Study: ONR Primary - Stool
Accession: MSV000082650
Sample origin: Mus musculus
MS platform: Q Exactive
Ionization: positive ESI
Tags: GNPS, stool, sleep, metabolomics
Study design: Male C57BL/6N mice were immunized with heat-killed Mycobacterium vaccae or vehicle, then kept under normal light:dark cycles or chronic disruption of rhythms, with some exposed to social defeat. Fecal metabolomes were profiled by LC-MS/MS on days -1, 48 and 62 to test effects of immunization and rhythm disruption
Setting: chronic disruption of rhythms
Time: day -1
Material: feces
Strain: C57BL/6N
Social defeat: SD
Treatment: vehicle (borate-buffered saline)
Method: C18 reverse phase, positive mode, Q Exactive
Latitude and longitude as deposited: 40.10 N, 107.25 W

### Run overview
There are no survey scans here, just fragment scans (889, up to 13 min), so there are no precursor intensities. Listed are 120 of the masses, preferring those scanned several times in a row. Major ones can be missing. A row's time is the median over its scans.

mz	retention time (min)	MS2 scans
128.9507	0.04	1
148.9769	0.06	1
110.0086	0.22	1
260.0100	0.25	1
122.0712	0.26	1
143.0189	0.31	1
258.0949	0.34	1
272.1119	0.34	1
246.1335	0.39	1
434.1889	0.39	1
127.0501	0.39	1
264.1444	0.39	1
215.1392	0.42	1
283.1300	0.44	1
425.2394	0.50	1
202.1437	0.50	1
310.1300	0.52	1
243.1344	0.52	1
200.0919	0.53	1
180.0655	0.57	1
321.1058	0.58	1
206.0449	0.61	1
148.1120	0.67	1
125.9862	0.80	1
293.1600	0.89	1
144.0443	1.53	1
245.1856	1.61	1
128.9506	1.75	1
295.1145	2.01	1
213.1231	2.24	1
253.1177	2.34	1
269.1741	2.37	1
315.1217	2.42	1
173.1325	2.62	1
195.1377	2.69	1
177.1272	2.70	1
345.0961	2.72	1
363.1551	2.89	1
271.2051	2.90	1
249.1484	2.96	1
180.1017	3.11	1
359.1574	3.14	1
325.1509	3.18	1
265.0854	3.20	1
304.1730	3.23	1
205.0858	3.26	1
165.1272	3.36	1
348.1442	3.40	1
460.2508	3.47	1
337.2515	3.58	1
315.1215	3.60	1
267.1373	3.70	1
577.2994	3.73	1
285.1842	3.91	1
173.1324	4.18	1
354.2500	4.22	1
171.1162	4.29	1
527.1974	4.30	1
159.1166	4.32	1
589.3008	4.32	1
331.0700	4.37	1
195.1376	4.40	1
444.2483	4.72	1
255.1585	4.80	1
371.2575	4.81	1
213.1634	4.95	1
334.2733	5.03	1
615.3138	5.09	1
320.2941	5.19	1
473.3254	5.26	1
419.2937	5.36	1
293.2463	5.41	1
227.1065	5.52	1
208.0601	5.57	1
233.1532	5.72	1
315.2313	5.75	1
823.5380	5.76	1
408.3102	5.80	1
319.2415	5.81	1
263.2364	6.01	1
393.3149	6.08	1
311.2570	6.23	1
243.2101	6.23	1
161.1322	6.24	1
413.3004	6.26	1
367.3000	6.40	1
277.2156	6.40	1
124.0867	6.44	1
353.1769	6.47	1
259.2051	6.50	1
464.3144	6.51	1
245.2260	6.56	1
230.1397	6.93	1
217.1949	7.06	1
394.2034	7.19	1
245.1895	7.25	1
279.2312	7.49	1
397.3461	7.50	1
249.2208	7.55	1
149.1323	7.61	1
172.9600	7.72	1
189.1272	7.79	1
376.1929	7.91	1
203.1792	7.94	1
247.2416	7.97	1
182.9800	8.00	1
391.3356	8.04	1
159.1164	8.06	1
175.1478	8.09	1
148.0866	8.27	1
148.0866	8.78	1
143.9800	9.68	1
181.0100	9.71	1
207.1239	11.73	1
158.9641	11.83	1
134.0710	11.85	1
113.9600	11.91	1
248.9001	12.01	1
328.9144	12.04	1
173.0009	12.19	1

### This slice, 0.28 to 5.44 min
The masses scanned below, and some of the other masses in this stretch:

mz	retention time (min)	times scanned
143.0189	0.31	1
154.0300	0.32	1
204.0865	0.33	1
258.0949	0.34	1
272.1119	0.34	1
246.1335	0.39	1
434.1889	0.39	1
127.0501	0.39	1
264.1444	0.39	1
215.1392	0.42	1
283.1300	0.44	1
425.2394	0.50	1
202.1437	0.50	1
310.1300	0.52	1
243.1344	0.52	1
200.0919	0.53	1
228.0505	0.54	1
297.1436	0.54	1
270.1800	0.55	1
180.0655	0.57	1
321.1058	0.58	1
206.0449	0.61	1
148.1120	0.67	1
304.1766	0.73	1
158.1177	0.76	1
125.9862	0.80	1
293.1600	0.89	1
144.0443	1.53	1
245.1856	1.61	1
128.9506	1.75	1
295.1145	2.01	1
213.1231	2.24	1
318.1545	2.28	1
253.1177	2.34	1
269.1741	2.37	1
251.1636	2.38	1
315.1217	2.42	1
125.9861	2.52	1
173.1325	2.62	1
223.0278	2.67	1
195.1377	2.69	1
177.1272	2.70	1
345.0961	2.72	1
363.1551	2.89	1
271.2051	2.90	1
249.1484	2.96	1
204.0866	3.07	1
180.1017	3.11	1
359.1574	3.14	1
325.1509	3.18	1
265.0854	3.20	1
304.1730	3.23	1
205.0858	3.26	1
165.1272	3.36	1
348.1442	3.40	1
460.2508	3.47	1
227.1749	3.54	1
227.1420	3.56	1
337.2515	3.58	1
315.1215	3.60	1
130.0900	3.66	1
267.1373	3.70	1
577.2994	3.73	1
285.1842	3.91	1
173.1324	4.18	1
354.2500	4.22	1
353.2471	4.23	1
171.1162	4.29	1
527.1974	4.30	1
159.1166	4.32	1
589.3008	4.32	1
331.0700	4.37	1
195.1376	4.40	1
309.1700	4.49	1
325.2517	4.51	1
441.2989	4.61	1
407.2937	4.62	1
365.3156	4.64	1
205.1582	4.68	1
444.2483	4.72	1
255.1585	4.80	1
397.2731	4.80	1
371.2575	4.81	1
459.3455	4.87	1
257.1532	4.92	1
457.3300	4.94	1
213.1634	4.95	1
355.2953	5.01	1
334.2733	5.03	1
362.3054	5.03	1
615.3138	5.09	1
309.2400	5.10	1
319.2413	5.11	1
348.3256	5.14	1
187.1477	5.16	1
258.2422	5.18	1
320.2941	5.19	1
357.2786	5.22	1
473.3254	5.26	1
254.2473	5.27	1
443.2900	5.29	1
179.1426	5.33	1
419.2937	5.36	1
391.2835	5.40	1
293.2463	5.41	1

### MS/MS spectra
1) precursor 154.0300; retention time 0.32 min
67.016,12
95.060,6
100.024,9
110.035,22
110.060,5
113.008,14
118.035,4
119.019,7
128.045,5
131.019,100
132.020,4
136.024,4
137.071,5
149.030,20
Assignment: Unassigned.

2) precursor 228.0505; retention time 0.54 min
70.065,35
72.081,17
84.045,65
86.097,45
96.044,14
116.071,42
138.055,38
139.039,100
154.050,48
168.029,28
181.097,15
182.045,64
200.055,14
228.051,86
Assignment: Likely formula C9H9NO6 ([M+H]+, ion C9H10NO6+).
Assigned peaks:
- 84.045: C4H6NO+
- 96.044: C5H6NO+
- 138.055: C7H8NO2+
- 139.039: C7H7O3+
- 154.050: C7H8NO3+
- 168.029: C7H6NO4+
- 182.045: C8H8NO4+
- 200.055: C8H10NO5+
- 228.051: C9H10NO6+ (precursor)

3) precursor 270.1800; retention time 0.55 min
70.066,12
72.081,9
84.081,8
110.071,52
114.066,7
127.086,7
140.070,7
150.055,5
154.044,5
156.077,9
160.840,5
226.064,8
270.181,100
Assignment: Small ions: 156.077 C6H10N3O2+, 114.066 C4H8N3O+, 110.071 C5H8N3+, 84.081 C5H10N+, 72.081 C4H10N+, 70.066 C4H8N+. Possible markers: 110.071 (histidine immonium), 84.081 (lysine or pipecolate immonium), 70.066 (proline immonium). Candidate ion formulas, none certain: C13H24N3O3+, score 0.27.

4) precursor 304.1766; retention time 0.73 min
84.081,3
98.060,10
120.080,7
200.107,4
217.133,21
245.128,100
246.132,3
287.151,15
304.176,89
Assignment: [M+H]+ of C15H21N5O2; probably N=C(N)NCCCC1NC(=O)C(Cc2ccccc2)NC1=O or a near isomer.
Assigned peaks:
- 98.060: C5H8NO+
- 120.080: C8H10N+
- 200.107: C13H14NO+
- 217.133: C13H17N2O+
- 245.128: C14H17N2O2+
- 287.151: C15H19N4O2+
- 304.176: C15H22N5O2+ (precursor)

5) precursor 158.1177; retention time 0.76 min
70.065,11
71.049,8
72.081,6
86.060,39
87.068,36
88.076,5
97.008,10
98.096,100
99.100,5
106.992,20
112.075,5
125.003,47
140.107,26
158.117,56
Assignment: Likely formula C8H15NO2 ([M+H]+, ion C8H16NO2+).
Assigned peaks:
- 70.065: C4H8N+
- 71.049: C4H7O+
- 72.081: C4H10N+
- 86.060: C4H8NO+
- 88.076: C4H10NO+
- 98.096: C6H12N+
- 112.075: C6H10NO+
- 140.107: C8H14NO+
- 158.117: C8H16NO2+ (precursor)

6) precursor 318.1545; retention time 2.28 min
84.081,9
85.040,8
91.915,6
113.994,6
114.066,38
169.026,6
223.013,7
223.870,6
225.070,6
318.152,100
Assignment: Small ions: 114.066 C4H8N3O+, 85.040 C3H5N2O+, 84.081 C5H10N+. Possible markers: 84.081 (lysine or pipecolate immonium).

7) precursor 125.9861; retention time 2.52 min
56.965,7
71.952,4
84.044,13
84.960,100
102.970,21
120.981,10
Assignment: Probably not a sample metabolite as such: calcium adduct ion, CaC3H4NO2+.

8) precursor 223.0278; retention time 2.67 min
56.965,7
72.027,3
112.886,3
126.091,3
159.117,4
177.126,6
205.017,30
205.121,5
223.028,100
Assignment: Probably not a sample metabolite as such: calcium adduct ion, CaC9H11O4+.

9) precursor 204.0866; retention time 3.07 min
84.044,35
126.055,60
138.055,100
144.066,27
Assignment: [M+H-H2O]+ of C8H15NO6; probably N-acetylglucosamine, CC(=O)NC1C(O)OC(CO)C(O)C1O or a near isomer. Class: Organooxygen compounds.
Candidates for C8H15NO6 [M+H-H2O]+, with the chance of each:
- N-acetylglucosamine, CC(=O)NC1C(O)OC(CO)C(O)C1O 0.45
- N-Acetyl-D-Mannosamine, CC(=O)NC(C=O)C(O)C(O)C(O)CO 0.05
- none of these 0.50
Assigned peaks:
- 84.044: C4H6NO+
- 126.055: C6H8NO2+
- 138.055: C7H8NO2+
- 144.066: C6H10NO3+

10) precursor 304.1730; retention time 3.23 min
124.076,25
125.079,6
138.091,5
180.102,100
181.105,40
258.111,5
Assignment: Tentative composition C17H23N2O3+. The selected precursor is its M+1 isotope peak.

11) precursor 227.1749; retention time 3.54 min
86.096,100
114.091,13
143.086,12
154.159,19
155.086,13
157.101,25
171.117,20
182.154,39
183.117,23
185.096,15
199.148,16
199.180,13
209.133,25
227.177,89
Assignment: Mass differences fit CO to 199.180, CH3NO to 182.154. Small ions: 154.159 C10H20N+, 114.091 C6H12NO+, 86.096 C5H12N+. Possible markers: 86.096 (leucine or isoleucine immonium). Candidate ion formulas, none certain: C12H23N2O2+, score 0.18.

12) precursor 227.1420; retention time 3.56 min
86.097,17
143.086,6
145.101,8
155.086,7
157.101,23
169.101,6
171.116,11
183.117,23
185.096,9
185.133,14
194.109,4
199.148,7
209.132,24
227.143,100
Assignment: Mass differences fit H2O to 209.132, CO to 199.148, C2H2O to 185.133, C3H6 to 185.096. Small ions: 171.116 C13H15+, 169.101 C13H13+, 157.101 C12H13+, 155.086 C12H11+, 145.101 C11H13+, 143.086 C11H11+.

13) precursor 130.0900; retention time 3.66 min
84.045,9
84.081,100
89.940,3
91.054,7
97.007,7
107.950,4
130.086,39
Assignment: Unknown.

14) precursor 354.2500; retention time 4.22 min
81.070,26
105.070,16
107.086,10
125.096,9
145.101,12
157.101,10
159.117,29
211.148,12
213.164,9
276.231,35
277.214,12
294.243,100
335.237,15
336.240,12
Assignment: Tentative composition C24H33O2+. The selected precursor is its M+1 isotope peak.

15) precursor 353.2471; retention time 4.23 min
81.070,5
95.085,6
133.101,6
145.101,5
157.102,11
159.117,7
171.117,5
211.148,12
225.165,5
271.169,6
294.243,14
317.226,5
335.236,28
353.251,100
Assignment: Mass differences fit H2O to 335.236, 2 H2O to 317.226. Small ions: 171.117 C13H15+, 159.117 C12H15+, 145.101 C11H13+, 133.101 C10H13+, 95.085 C7H11+, 81.070 C6H9+.

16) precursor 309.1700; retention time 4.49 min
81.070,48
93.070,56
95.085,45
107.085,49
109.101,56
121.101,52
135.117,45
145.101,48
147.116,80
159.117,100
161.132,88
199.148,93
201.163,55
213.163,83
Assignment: Small ions: 161.132 C12H17+, 159.117 C12H15+, 147.116 C11H15+, 145.101 C11H13+, 135.117 C10H15+, 121.101 C9H13+, 109.101 C8H13+, 107.085 C8H11+, 95.085 C7H11+, 93.070 C7H9+, 81.070 C6H9+.

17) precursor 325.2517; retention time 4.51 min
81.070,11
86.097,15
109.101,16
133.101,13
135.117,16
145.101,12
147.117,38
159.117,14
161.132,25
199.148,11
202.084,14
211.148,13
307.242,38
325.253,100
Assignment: Mass differences fit H2O to 307.242. Small ions: 161.132 C12H17+, 159.117 C12H15+, 147.117 C11H15+, 145.101 C11H13+, 135.117 C10H15+, 133.101 C10H13+, 109.101 C8H13+, 86.097 C5H12N+, 81.070 C6H9+. Possible markers: 86.097 (leucine or isoleucine immonium).

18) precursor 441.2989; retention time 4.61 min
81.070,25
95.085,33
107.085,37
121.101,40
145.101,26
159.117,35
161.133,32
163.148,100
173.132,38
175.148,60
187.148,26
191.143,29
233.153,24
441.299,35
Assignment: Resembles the [M+H-H2O]+ spectrum of Asiatic Acid (CC1CCC2(C(=O)O)CCC3(C)C(=CCC4C5(C)CC(O)C(O)C(C)(CO)C5CCC43C)C2C1C, m/z 471.3469); the precursor differs by -C2H6. (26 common, 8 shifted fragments) That gives C28H41O4+. Treat the relationship as a lead only.
Assigned peaks:
- 81.070: C6H9+
- 95.085: C7H11+
- 107.085: C8H11+
- 121.101: C9H13+
- 145.101: C11H13+
- 159.117: C12H15+
- 161.133: C12H17+
- 163.148: C12H19+
- 173.132: C13H17+
- 175.148: C13H19+
- 187.148: C14H19+
- 191.143: C13H19O+
- 441.299: C28H41O4+ (precursor)

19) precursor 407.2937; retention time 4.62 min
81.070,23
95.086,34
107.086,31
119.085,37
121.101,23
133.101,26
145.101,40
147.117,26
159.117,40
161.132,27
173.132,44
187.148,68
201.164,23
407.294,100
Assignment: Tentative composition C28H39O2+. This ion alone may not settle the call.
Assigned peaks:
- 81.070: C6H9+
- 95.086: C7H11+
- 107.086: C8H11+
- 119.085: C9H11+
- 121.101: C9H13+
- 133.101: C10H13+
- 145.101: C11H13+
- 147.117: C11H15+
- 159.117: C12H15+
- 161.132: C12H17+
- 173.132: C13H17+
- 187.148: C14H19+
- 201.164: C15H21+
- 407.294: C28H39O2+ (precursor)

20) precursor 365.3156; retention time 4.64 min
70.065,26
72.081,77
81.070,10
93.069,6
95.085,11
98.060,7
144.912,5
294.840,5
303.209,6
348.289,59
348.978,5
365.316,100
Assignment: Ion formula C22H41N2O2+; adduct and structure open.
Assigned peaks:
- 70.065: C4H8N+
- 72.081: C4H10N+
- 81.070: C6H9+
- 93.069: C7H9+
- 95.085: C7H11+
- 98.060: C5H8NO+
- 348.289: C22H38NO2+
- 365.316: C22H41N2O2+ (precursor)

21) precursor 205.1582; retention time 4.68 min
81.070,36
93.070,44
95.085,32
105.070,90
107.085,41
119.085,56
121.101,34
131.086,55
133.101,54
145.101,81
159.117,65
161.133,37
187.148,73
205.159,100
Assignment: Ion formula C14H21O+; adduct and structure open.
Assigned peaks:
- 81.070: C6H9+
- 93.070: C7H9+
- 95.085: C7H11+
- 105.070: C8H9+
- 107.085: C8H11+
- 119.085: C9H11+
- 121.101: C9H13+
- 131.086: C10H11+
- 133.101: C10H13+
- 145.101: C11H13+
- 159.117: C12H15+
- 161.133: C12H17+
- 187.148: C14H19+
- 205.159: C14H21O+ (precursor)

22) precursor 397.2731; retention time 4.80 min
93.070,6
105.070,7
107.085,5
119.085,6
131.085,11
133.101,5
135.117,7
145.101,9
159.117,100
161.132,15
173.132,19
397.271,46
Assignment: Tentative composition C26H37O3+.
Assigned peaks:
- 93.070: C7H9+
- 105.070: C8H9+
- 107.085: C8H11+
- 119.085: C9H11+
- 131.085: C10H11+
- 133.101: C10H13+
- 135.117: C10H15+
- 145.101: C11H13+
- 159.117: C12H15+
- 161.132: C12H17+
- 173.132: C13H17+
- 397.271: C26H37O3+ (precursor)

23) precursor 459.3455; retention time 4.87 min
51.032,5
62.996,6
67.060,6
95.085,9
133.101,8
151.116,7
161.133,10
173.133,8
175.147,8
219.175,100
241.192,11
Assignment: Tentative composition C29H47O4+.
Assigned peaks:
- 95.085: C7H11+
- 133.101: C10H13+
- 161.133: C12H17+
- 175.147: C13H19+
- 219.175: C15H23O+

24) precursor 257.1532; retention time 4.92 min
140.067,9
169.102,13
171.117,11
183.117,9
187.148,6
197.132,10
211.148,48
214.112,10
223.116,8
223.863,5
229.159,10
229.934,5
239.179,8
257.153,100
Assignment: Ion formula C17H21O2+; adduct and structure open.
Assigned peaks:
- 169.102: C13H13+
- 171.117: C13H15+
- 183.117: C14H15+
- 187.148: C14H19+
- 197.132: C15H17+
- 211.148: C16H19+
- 229.159: C16H21O+
- 257.153: C17H21O2+ (precursor)

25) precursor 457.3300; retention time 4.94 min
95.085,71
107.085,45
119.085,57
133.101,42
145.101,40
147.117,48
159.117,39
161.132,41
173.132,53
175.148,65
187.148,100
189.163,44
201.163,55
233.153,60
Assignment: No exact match. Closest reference: Asiatic Acid, CC1CCC2(C(=O)O)CCC3(C)C(=CCC4C5(C)CC(O)C(O)C(C)(CO)C5CCC43C)C2C1C ([M+H-H2O]+ 471.3469), shifted by -14.0157 (-CH2). (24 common, 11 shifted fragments) That gives C29H45O4+. Treat the relationship as a lead only.
Assigned peaks:
- 95.085: C7H11+
- 107.085: C8H11+
- 119.085: C9H11+
- 133.101: C10H13+
- 145.101: C11H13+
- 147.117: C11H15+
- 159.117: C12H15+
- 161.132: C12H17+
- 173.132: C13H17+
- 175.148: C13H19+
- 187.148: C14H19+
- 189.163: C14H21+
- 201.163: C15H21+
- 233.153: C15H21O2+

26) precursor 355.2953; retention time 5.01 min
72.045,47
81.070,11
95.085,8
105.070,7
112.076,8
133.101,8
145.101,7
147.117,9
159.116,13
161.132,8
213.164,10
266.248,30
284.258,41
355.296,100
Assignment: Likely formula C20H38N2O3 ([M+H]+, ion C20H39N2O3+). This scan alone may not settle the call.
Assigned peaks:
- 72.045: C3H6NO+
- 81.070: C6H9+
- 95.085: C7H11+
- 105.070: C8H9+
- 112.076: C6H10NO+
- 133.101: C10H13+
- 145.101: C11H13+
- 147.117: C11H15+
- 159.116: C12H15+
- 161.132: C12H17+
- 266.248: C17H32NO+
- 284.258: C17H34NO2+
- 355.296: C20H39N2O3+ (precursor)

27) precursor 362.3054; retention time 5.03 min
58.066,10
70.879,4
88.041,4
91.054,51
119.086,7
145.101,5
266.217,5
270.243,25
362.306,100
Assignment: [M]+ of C23H40NO2; a weak lead is C[N+](C)(CCCCCCCCCCCCCC(=O)O)Cc1ccccc1 or something close to it.
Assigned peaks:
- 58.066: C3H8N+
- 91.054: C7H7+
- 119.086: C9H11+
- 145.101: C11H13+
- 270.243: C16H32NO2+
- 362.306: C23H40NO2+ (precursor)

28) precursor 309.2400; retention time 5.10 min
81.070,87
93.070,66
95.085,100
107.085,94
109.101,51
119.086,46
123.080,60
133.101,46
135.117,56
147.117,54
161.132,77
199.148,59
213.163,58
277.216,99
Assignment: Ion formula C19H33O3+; adduct and structure open.
Assigned peaks:
- 81.070: C6H9+
- 93.070: C7H9+
- 95.085: C7H11+
- 107.085: C8H11+
- 109.101: C8H13+
- 119.086: C9H11+
- 123.080: C8H11O+
- 133.101: C10H13+
- 135.117: C10H15+
- 147.117: C11H15+
- 161.132: C12H17+
- 213.163: C16H21+
- 277.216: C18H29O2+

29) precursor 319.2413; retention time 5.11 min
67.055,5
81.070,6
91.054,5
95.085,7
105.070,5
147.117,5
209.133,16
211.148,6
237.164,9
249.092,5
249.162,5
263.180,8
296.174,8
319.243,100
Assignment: Tentative composition C24H31+. This ion alone may not settle the call.
Assigned peaks:
- 67.055: C5H7+
- 81.070: C6H9+
- 91.054: C7H7+
- 95.085: C7H11+
- 105.070: C8H9+
- 147.117: C11H15+
- 209.133: C16H17+
- 211.148: C16H19+
- 237.164: C18H21+
- 263.180: C20H23+
- 319.243: C24H31+ (precursor)

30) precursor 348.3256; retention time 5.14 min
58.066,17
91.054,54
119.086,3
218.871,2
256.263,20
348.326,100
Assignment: Ion formula C23H42NO+; adduct and structure open.
Assigned peaks:
- 58.066: C3H8N+
- 91.054: C7H7+
- 119.086: C9H11+
- 256.263: C16H34NO+
- 348.326: C23H42NO+ (precursor)

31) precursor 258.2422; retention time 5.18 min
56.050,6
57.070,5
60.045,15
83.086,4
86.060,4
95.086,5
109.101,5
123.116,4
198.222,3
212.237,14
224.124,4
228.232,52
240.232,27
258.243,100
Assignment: Ion formula C15H32NO2+; adduct and structure open.
Assigned peaks:
- 56.050: C3H6N+
- 57.070: C4H9+
- 60.045: C2H6NO+
- 83.086: C6H11+
- 86.060: C4H8NO+
- 95.086: C7H11+
- 109.101: C8H13+
- 123.116: C9H15+
- 198.222: C13H28N+
- 212.237: C14H30N+
- 228.232: C14H30NO+
- 240.232: C15H30NO+
- 258.243: C15H32NO2+ (precursor)

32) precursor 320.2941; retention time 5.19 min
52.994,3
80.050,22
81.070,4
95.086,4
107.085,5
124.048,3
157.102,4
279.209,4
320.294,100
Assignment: Ion formula C21H38NO+; adduct and structure open.
Candidates for C21H37NO [M+H]+, with the chance of each:
- Funtumidine, CC(O)C1CCC2C3CCC4CC(N)CCC4(C)C3CCC12C 0.13
- CNC1(C)C=CC(C(C)CCC2C3(C)CCC(O3)C2(C)C)CC1 0.07
- [CH2-][NH2+]C1(C)C=CC(C(C)CCC=C(C)CCC2OC2(C)C)CC1 0.07
- 5-hexadecyl-1H-pyrrole-2-carbaldehyde, CCCCCCCCCCCCCCCCc1ccc(C=O)[nH]1 0.04
- none of these 0.69
Assigned peaks:
- 80.050: C5H6N+
- 81.070: C6H9+
- 95.086: C7H11+
- 107.085: C8H11+
- 157.102: C12H13+
- 320.294: C21H38NO+ (precursor)

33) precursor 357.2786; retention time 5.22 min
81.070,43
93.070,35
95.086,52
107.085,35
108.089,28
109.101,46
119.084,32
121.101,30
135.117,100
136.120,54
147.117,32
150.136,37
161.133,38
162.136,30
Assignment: Ion formula C24H37O2+; adduct and structure open.
Assigned peaks:
- 81.070: C6H9+
- 93.070: C7H9+
- 95.086: C7H11+
- 107.085: C8H11+
- 109.101: C8H13+
- 121.101: C9H13+
- 135.117: C10H15+
- 147.117: C11H15+

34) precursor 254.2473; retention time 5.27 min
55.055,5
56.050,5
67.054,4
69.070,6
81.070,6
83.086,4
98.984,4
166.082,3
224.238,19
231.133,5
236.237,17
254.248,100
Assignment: Ion formula C16H32NO+; adduct and structure open.
Assigned peaks:
- 55.055: C4H7+
- 56.050: C3H6N+
- 67.054: C5H7+
- 69.070: C5H9+
- 81.070: C6H9+
- 83.086: C6H11+
- 224.238: C15H30N+
- 236.237: C16H30N+
- 254.248: C16H32NO+ (precursor)

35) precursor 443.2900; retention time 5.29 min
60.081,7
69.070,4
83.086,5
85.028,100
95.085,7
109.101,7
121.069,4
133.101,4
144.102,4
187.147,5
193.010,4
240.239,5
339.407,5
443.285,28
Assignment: Tentative composition C29H40NaO2+. This ion alone may not settle the call.
Assigned peaks:
- 83.086: C6H11+
- 85.028: C4H5O2+
- 95.085: C7H11+
- 109.101: C8H13+
- 133.101: C10H13+
- 187.147: C14H19+

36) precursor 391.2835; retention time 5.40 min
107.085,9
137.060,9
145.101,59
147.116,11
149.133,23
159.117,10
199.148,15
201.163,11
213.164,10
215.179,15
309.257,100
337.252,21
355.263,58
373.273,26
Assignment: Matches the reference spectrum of 12-Ketolithocholic acid. Formula C24H38O4, ion [M+H]+, structure CC(CCC(=O)O)C1CCC2C3CCC4CC(O)CCC4(C)C3CC(=O)C12C.
Assigned peaks:
- 107.085: C8H11+
- 145.101: C11H13+
- 147.116: C11H15+
- 149.133: C11H17+
- 159.117: C12H15+
- 199.148: C15H19+
- 201.163: C15H21+
- 213.164: C16H21+
- 215.179: C16H23+
- 309.257: C23H33+
- 337.252: C24H33O+
- 355.263: C24H35O2+
- 373.273: C24H37O3+

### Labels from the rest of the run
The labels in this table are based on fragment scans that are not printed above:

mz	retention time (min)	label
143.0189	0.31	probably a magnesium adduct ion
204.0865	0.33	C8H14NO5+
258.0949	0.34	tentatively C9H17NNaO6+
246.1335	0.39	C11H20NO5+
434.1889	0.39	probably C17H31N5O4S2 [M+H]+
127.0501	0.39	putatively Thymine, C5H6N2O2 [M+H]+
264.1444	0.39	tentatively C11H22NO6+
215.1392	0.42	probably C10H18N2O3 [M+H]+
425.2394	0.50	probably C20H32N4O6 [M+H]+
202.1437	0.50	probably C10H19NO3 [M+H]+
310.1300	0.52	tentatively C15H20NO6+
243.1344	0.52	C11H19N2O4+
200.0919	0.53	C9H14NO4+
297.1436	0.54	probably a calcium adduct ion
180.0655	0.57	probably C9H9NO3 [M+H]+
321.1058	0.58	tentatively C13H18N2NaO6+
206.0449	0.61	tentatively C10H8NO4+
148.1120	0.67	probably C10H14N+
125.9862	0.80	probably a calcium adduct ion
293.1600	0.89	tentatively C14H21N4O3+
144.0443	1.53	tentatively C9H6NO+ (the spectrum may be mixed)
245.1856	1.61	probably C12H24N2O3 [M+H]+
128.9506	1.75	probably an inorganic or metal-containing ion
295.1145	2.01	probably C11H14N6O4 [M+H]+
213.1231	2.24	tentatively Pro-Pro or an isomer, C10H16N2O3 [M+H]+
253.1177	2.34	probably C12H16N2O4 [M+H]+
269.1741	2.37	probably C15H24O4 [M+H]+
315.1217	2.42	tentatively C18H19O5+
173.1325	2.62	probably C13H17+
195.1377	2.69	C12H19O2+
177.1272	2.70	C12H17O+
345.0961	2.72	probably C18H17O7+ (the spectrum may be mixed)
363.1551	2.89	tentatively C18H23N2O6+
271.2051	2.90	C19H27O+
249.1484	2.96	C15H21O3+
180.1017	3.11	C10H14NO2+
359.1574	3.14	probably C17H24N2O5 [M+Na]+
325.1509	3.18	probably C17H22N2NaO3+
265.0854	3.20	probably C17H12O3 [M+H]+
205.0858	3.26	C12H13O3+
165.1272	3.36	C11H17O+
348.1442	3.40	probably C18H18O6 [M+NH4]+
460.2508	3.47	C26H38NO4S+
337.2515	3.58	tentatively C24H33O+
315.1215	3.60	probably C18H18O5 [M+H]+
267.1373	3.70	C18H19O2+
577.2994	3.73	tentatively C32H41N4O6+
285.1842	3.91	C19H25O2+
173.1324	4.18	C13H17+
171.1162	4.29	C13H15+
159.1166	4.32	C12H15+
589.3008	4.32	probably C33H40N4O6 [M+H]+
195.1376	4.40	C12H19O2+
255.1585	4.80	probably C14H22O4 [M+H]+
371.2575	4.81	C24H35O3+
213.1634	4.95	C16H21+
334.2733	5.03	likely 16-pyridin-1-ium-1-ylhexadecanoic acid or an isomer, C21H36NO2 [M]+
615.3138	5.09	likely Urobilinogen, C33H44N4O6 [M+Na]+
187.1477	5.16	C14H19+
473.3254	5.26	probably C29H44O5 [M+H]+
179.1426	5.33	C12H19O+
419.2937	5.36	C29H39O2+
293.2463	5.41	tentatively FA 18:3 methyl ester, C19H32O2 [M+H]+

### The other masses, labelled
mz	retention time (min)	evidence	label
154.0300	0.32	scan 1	unassigned
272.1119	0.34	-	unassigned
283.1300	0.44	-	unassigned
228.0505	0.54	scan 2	probably C9H9NO6 [M+H]+
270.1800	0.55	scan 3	unassigned
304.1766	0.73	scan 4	likely N=C(N)NCCCC1NC(=O)C(Cc2ccccc2)NC1=O or an isomer, C15H21N5O2 [M+H]+
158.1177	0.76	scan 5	probably C8H15NO2 [M+H]+
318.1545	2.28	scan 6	unassigned
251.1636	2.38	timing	probably [M+H-H2O]+ of the molecule that gives 269.1741 (C15H24O4)
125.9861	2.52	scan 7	probably a calcium adduct ion
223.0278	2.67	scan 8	probably a calcium adduct ion
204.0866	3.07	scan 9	likely N-acetylglucosamine or an isomer, C8H15NO6 [M+H-H2O]+
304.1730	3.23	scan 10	perhaps an isotope peak of C17H23N2O3+
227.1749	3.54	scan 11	unassigned
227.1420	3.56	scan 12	unassigned
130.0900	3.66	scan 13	unassigned
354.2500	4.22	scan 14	perhaps an isotope peak of C24H33O2+
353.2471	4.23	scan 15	unassigned
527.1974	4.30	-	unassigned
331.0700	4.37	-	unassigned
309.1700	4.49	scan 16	unassigned
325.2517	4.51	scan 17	unassigned
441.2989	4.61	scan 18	C28H41O4+
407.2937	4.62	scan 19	tentatively C28H39O2+
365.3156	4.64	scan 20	C22H41N2O2+
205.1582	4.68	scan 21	C14H21O+
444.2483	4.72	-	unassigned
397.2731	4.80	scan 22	tentatively C26H37O3+
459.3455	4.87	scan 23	tentatively C29H47O4+
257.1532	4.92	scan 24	C17H21O2+
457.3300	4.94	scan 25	C29H45O4+
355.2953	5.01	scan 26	probably C20H38N2O3 [M+H]+
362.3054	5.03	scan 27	tentatively C[N+](C)(CCCCCCCCCCCCCC(=O)O)Cc1ccccc1 or an isomer, C23H40NO2 [M]+
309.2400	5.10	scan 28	C19H33O3+
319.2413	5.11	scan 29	tentatively C24H31+
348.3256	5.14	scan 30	C23H42NO+
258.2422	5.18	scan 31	C15H32NO2+
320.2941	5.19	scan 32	C21H38NO+
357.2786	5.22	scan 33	C24H37O2+
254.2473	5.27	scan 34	C16H32NO+
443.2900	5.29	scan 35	tentatively C29H40NaO2+
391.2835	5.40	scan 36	putatively 12-Ketolithocholic acid, C24H38O4 [M+H]+

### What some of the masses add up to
- At 2.37 min, 2 masses probably come from one molecule, C15H24O4: 269.1741 [M+H]+ and 251.1636 [M+H-H2O]+.